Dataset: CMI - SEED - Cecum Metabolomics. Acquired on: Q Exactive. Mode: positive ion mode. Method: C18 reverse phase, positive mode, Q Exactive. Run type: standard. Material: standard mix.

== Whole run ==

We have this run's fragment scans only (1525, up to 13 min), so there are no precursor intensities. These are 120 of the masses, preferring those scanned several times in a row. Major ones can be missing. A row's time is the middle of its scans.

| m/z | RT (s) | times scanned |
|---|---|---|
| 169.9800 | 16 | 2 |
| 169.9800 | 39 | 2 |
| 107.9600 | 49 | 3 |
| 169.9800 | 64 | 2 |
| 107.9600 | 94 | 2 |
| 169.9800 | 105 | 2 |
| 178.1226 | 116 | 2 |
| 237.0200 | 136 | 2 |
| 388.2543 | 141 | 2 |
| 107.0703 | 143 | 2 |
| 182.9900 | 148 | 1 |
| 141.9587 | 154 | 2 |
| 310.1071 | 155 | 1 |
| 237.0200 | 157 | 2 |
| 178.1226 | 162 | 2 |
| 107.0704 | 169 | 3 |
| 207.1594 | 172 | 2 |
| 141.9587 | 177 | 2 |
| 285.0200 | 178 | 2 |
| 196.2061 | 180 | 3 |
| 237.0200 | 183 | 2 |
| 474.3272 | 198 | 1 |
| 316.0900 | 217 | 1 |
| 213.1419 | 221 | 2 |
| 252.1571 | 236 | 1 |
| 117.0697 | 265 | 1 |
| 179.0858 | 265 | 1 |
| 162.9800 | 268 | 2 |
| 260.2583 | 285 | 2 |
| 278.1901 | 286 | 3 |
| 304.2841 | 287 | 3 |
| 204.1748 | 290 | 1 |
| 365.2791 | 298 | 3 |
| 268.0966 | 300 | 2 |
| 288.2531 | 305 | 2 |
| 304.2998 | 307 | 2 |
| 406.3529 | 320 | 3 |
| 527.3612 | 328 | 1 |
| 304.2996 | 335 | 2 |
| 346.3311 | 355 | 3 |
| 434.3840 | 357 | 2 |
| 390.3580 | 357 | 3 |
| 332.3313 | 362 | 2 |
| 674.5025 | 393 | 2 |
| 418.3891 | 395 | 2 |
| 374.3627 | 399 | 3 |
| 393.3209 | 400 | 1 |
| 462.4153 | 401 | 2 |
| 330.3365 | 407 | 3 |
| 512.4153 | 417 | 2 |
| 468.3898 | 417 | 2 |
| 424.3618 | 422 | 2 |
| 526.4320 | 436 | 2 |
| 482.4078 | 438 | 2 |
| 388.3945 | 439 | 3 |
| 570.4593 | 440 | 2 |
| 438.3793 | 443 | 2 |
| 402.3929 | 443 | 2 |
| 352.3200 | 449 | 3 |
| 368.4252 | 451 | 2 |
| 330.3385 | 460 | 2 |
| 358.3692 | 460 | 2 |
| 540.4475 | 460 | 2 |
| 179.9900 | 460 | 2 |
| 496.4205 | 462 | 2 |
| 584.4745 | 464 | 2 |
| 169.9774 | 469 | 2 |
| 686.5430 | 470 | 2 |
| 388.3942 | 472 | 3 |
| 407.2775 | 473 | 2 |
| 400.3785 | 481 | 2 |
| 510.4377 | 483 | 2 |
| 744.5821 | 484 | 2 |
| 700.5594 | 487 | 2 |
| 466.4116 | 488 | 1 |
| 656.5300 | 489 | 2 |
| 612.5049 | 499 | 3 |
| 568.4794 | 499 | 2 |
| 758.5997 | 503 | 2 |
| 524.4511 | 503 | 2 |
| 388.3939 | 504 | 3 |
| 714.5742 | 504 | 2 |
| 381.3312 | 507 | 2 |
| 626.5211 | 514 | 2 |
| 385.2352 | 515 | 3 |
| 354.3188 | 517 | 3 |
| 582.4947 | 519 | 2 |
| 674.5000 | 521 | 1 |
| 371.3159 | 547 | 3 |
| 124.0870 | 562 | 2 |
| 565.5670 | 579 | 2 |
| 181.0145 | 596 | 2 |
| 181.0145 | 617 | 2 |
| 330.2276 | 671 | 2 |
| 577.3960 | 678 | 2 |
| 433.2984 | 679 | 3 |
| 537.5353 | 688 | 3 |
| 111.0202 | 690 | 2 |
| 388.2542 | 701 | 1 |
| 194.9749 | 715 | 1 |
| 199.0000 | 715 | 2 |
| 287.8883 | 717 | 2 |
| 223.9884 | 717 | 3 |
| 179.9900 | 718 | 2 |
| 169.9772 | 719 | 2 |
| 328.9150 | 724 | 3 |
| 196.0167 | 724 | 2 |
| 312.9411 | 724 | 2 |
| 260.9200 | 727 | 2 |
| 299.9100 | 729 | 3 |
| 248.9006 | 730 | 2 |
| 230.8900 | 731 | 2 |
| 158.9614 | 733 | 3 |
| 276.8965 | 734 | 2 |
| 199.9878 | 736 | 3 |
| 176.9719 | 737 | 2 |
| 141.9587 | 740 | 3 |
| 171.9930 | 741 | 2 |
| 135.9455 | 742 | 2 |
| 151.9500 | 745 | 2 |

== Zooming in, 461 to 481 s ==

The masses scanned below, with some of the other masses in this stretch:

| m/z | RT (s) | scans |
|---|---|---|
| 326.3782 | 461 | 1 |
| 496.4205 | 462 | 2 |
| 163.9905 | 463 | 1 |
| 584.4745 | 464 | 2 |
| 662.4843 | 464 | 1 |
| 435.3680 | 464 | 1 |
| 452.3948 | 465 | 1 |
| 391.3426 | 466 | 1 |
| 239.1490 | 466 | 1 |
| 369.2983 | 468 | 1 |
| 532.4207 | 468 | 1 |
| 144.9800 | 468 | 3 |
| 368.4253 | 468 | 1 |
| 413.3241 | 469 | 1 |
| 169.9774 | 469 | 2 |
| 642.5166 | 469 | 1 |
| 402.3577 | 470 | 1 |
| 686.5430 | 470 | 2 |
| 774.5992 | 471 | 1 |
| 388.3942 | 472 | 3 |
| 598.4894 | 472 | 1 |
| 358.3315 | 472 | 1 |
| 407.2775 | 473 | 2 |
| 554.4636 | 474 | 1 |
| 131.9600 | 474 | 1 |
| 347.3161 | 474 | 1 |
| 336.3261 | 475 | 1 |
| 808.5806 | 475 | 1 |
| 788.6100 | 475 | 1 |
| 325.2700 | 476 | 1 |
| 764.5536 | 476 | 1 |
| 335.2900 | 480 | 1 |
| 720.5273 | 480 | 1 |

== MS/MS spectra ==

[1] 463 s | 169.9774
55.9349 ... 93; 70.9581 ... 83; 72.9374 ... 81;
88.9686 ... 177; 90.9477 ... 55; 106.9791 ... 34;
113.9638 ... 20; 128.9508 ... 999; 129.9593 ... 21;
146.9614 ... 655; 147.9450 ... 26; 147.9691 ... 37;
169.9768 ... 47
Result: Likely inorganic or metal-containing ion. Confidence 0.80.

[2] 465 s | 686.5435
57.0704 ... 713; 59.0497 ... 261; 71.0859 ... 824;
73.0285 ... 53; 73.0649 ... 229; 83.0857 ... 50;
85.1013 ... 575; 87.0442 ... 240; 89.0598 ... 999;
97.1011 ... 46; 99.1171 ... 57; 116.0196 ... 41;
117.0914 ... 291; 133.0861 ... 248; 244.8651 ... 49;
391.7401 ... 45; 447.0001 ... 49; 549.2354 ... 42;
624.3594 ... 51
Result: [M+NH4]+ of C35H72O11; a weak lead is CCCCCCCCCCCCCCCOCCOCCOCCOCCOCCOCCOCCOCCOCCOCCO or something close to it. Confidence 0.52. Class: Organooxygen compounds.
Peaks:
  57.0704 = C4H9+
  59.0497 = C3H7O+
  71.0859 = C5H11+
  73.0285 = C3H5O2+
  73.0649 = C4H9O+
  83.0857 = C6H11+
  85.1013 = C6H13+
  87.0442 = C4H7O2+
  89.0598 = C4H9O2+
  97.1011 = C7H13+
  99.1171 = C7H15+
  117.0914 = C6H13O2+
  133.0861 = C6H13O3+
Structure candidates for C35H72O11 [M+NH4]+, most likely first:
  CCCCCCCCCCCCCCCOCCOCCOCCOCCOCCOCCOCCOCCOCCOCCO: 0.40
  other: 0.60

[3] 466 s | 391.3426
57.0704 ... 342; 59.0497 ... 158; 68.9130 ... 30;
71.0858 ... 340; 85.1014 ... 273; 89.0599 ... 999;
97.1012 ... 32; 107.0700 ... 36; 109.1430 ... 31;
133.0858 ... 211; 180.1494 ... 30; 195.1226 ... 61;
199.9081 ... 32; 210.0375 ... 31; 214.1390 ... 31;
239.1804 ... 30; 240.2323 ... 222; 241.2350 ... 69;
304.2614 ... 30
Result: [M+H]+ of C22H46O5; a weak lead is 2-[2-[2-(2-tetradecoxyethoxy)ethoxy]ethoxy]ethanol, CCCCCCCCCCCCCCOCCOCCOCCOCCO or something close to it. Confidence 0.63.
Peaks:
  57.0704 = C4H9+
  59.0497 = C3H7O+
  71.0858 = C5H11+
  85.1014 = C6H13+
  195.1226 = C8H19O5+ (loss of C14H28)

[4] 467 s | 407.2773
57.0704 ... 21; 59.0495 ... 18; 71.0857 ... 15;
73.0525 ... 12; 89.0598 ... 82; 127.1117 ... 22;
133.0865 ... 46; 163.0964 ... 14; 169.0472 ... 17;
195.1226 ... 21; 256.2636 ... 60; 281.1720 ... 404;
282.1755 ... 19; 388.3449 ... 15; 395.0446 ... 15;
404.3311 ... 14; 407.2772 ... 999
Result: By mass alone: 133.0865 C6H13O3+, 127.1117 C8H15O+, 89.0598 C4H9O2+, 57.0704 C4H9+. Possible markers: 89.0598 (polyethylene glycol unit). Formula: undetermined. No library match.

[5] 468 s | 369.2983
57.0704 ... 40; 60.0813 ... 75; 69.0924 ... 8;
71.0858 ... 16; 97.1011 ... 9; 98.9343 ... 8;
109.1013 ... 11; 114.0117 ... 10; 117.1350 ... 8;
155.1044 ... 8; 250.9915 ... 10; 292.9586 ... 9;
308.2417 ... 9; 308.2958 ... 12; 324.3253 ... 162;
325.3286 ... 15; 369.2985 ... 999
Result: By mass alone: 109.1013 C8H13+, 97.1011 C7H13+, 71.0858 C5H11+, 60.0813 C3H10N+, 57.0704 C4H9+. Formula: undetermined. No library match.

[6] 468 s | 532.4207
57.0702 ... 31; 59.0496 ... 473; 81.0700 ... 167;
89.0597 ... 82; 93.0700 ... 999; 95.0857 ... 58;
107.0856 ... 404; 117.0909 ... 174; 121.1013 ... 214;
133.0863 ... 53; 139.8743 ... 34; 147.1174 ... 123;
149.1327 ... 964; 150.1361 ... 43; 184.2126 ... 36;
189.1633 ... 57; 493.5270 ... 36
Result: Precursor ion composition C29H58NO7+; no structure assigned.
Peaks:
  59.0496 = C3H7O+
  81.0700 = C6H9+
  93.0700 = C7H9+
  95.0857 = C7H11+
  107.0856 = C8H11+
  117.0909 = C6H13O2+
  121.1013 = C9H13+
  147.1174 = C11H15+
  149.1327 = C11H17+
  189.1633 = C14H21+

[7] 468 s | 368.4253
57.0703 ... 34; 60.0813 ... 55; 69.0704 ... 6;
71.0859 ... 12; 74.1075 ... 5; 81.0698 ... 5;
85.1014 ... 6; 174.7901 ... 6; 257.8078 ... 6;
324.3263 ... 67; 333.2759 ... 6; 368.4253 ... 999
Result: Best ion formula, uncertain: C25H54N+. Confidence 0.68.
Peaks:
  57.0703 = C4H9+
  60.0813 = C3H10N+
  69.0704 = C5H9+
  71.0859 = C5H11+
  85.1014 = C6H13+
  368.4253 = precursor
Structure candidates for C25H54N [M]+, most likely first:
  docosyl(trimethyl)azanium, CCCCCCCCCCCCCCCCCCCCCC[N+](C)(C)C: 0.51
  other: 0.49

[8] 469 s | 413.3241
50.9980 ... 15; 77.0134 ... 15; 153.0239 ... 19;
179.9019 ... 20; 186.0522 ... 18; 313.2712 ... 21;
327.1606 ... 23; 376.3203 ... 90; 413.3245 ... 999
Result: Appears at about the same time as scan 3, and together they fit one molecule, C22H46O5, as [M+H]+ there and [M+Na]+ here. The ion is then C22H46NaO5+.

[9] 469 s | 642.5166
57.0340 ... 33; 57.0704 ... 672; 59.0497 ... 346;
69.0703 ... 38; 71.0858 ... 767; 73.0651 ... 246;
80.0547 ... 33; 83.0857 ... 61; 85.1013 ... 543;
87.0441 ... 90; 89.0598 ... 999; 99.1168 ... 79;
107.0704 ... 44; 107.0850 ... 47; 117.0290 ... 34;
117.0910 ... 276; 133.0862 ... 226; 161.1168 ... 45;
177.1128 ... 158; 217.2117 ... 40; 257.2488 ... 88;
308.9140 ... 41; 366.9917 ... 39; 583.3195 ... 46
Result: Likely formula C33H68O10 ([M+NH4]+, ion C33H72NO10+). Confidence 0.95. Class: Organooxygen compounds.
Peaks:
  57.0704 = C4H9+
  59.0497 = C3H7O+
  71.0858 = C5H11+
  73.0651 = C4H9O+
  83.0857 = C6H11+
  85.1013 = C6H13+
  87.0441 = C4H7O2+
  89.0598 = C4H9O2+
  99.1168 = C7H15+
  107.0704 = C4H11O3+
  107.0850 = C8H11+
  117.0910 = C6H13O2+
  133.0862 = C6H13O3+
  161.1168 = C8H17O3+
  177.1128 = C8H17O4+

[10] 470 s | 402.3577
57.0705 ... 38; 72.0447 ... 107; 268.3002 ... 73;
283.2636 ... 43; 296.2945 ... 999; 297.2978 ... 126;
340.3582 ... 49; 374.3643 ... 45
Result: Best ion formula, uncertain: C23H48NO4+. Confidence 0.75.
Peaks:
  72.0447 = C3H6NO+
  268.3002 = C18H38N+ (loss of C5H10O4)
  283.2636 = C18H35O2+ (loss of C5H13NO2)
  296.2945 = C19H38NO+ (loss of C4H10O3)
  340.3582 = C22H46NO+ (loss of CH2O3)
  374.3643 = C22H48NO3+ (loss of CO)

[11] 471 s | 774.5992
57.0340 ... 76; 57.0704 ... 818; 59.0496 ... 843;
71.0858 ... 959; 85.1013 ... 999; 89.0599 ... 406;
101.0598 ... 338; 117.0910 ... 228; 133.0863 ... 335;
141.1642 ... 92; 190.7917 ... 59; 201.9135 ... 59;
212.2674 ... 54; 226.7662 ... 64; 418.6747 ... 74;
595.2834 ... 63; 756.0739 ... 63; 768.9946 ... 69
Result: By mass alone: 141.1642 C10H21+, 133.0863 C6H13O3+, 117.0910 C6H13O2+, 101.0598 C5H9O2+, 89.0599 C4H9O2+, 85.1013 C6H13+, 71.0858 C5H11+, 59.0496 C3H7O+, 57.0704 C4H9+, 57.0340 C3H5O+. Possible markers: 133.0863 (polyethylene glycol unit), 89.0599 (polyethylene glycol unit). Formula: undetermined. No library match.

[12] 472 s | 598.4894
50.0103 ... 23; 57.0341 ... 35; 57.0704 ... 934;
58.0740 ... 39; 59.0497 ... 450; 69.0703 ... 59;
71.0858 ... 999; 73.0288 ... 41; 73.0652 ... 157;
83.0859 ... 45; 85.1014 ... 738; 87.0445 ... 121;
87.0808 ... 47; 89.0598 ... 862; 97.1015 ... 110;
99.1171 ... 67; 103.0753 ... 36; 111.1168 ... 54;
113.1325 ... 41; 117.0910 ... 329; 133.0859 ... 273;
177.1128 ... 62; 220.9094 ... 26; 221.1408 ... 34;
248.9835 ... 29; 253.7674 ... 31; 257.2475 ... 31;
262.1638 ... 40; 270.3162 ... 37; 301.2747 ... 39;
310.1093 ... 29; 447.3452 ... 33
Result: [M+NH4]+ of C31H64O9; a weak lead is CCCCCCCCCCCCCCCOCCOCCOCCOCCOCCOCCOCCOCCO or something close to it. Confidence 0.62. Class: Organooxygen compounds.
Peaks:
  57.0704 = C4H9+
  59.0497 = C3H7O+
  69.0703 = C5H9+
  71.0858 = C5H11+
  73.0288 = C3H5O2+
  73.0652 = C4H9O+
  83.0859 = C6H11+
  85.1014 = C6H13+
  87.0445 = C4H7O2+
  87.0808 = C5H11O+
  97.1015 = C7H13+
  99.1171 = C7H15+
  111.1168 = C8H15+
  113.1325 = C8H17+
  117.0910 = C6H13O2+

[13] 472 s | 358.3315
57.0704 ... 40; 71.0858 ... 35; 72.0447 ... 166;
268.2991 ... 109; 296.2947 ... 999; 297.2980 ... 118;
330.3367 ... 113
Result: Likely formula C21H43NO3 ([M+H]+, ion C21H44NO3+). Confidence 0.99.
Peaks:
  57.0704 = C4H9+
  72.0447 = C3H6NO+
  268.2991 = C18H38N+ (loss of C3H6O3)
  296.2947 = C19H38NO+ (loss of C2H6O2)
  330.3367 = C20H44NO2+ (loss of CO)

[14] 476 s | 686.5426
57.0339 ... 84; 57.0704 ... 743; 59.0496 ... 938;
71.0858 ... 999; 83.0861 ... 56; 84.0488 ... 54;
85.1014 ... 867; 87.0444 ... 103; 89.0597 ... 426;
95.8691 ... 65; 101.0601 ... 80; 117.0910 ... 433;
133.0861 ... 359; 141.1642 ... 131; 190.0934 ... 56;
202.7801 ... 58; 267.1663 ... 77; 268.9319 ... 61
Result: Likely formula C35H72O11 ([M+NH4]+, ion C35H76NO11+). Confidence 0.86. Class: Organooxygen compounds.
Peaks:
  57.0339 = C3H5O+
  57.0704 = C4H9+
  59.0496 = C3H7O+
  71.0858 = C5H11+
  83.0861 = C6H11+
  85.1014 = C6H13+
  87.0444 = C4H7O2+
  89.0597 = C4H9O2+
  101.0601 = C5H9O2+
  117.0910 = C6H13O2+
  133.0861 = C6H13O3+
  141.1642 = C10H21+
Structure candidates for C35H72O11 [M+NH4]+, most likely first:
  CCCCCCCCCCOCC(C)OCC(C)OCC(C)OCC(C)OCC(C)OCCOCCOCCOCCOCCO (in silico): 0.20
  other: 0.80

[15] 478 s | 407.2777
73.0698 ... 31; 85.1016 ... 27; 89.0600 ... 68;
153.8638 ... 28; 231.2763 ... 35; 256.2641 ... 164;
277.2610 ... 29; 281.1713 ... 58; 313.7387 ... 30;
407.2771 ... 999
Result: By mass alone: 89.0600 C4H9O2+, 85.1016 C6H13+. Possible markers: 89.0600 (polyethylene glycol unit). Formula: undetermined. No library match.

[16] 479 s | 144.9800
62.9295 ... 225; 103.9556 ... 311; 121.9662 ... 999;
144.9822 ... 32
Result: Likely inorganic or metal-containing ion. A better scan would help confirm this. Confidence 0.78.

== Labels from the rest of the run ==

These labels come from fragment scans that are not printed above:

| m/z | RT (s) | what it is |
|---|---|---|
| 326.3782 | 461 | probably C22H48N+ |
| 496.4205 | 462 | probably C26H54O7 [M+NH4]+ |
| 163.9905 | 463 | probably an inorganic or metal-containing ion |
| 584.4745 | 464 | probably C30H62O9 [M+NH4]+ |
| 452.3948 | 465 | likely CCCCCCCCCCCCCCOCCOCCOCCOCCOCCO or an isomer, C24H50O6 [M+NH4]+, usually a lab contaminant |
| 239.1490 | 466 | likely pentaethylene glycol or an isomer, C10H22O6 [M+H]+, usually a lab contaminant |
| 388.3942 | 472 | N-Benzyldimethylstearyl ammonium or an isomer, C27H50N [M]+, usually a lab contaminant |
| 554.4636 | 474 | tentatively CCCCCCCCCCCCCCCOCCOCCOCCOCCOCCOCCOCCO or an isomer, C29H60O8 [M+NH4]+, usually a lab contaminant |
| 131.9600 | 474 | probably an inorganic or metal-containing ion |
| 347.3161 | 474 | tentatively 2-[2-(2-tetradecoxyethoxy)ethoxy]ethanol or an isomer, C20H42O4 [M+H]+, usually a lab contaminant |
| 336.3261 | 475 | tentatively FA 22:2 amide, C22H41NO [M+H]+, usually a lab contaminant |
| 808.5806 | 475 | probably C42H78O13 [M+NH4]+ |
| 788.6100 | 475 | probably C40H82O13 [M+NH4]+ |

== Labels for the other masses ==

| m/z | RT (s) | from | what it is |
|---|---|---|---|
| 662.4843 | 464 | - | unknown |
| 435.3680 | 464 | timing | probably [M+H]+ of the molecule that gives 452.3948 (likely CCCCCCCCCCCCCCOCCOCCOCCOCCOCCO or an isomer), usually a lab contaminant |
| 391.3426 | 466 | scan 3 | tentatively 2-[2-[2-(2-tetradecoxyethoxy)ethoxy]ethoxy]ethanol or an isomer, C22H46O5 [M+H]+, usually a lab contaminant |
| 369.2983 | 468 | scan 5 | unknown |
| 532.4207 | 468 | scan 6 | C29H58NO7+ |
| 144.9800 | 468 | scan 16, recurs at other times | probably an inorganic or metal-containing ion (perhaps background, or a peak's tail) |
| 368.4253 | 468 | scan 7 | tentatively C25H54N+ |
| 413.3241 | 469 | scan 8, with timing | probably [M+Na]+ of the molecule that gives 391.3426 (C22H46O5), usually a lab contaminant |
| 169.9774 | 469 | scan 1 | probably an inorganic or metal-containing ion |
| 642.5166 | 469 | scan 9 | probably C33H68O10 [M+NH4]+, in a PEG-type series, so probably a contaminant |
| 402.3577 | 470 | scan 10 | tentatively C23H48NO4+ |
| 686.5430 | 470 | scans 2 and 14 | tentatively CCCCCCCCCCCCCCCOCCOCCOCCOCCOCCOCCOCCOCCOCCOCCO or an isomer, C35H72O11 [M+NH4]+, usually a lab contaminant |
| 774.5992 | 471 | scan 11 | unknown |
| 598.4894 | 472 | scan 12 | tentatively CCCCCCCCCCCCCCCOCCOCCOCCOCCOCCOCCOCCOCCO or an isomer, C31H64O9 [M+NH4]+, usually a lab contaminant |
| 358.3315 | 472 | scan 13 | probably C21H43NO3 [M+H]+ |
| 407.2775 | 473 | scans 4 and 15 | unknown |
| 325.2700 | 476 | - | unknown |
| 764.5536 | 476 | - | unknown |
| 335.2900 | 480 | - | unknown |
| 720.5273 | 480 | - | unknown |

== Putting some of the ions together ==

- At 465 s, 2 masses probably come from one molecule, likely CCCCCCCCCCCCCCOCCOCCOCCOCCOCCO or an isomer (C24H50O6), usually a lab contaminant: 452.3948 [M+NH4]+ and 435.3680 [M+H]+.
- At 466 s, 2 masses probably come from one molecule, tentatively 2-[2-[2-(2-tetradecoxyethoxy)ethoxy]ethoxy]ethanol or an isomer (C22H46O5), usually a lab contaminant: 391.3426 [M+H]+ and 413.3241 [M+Na]+.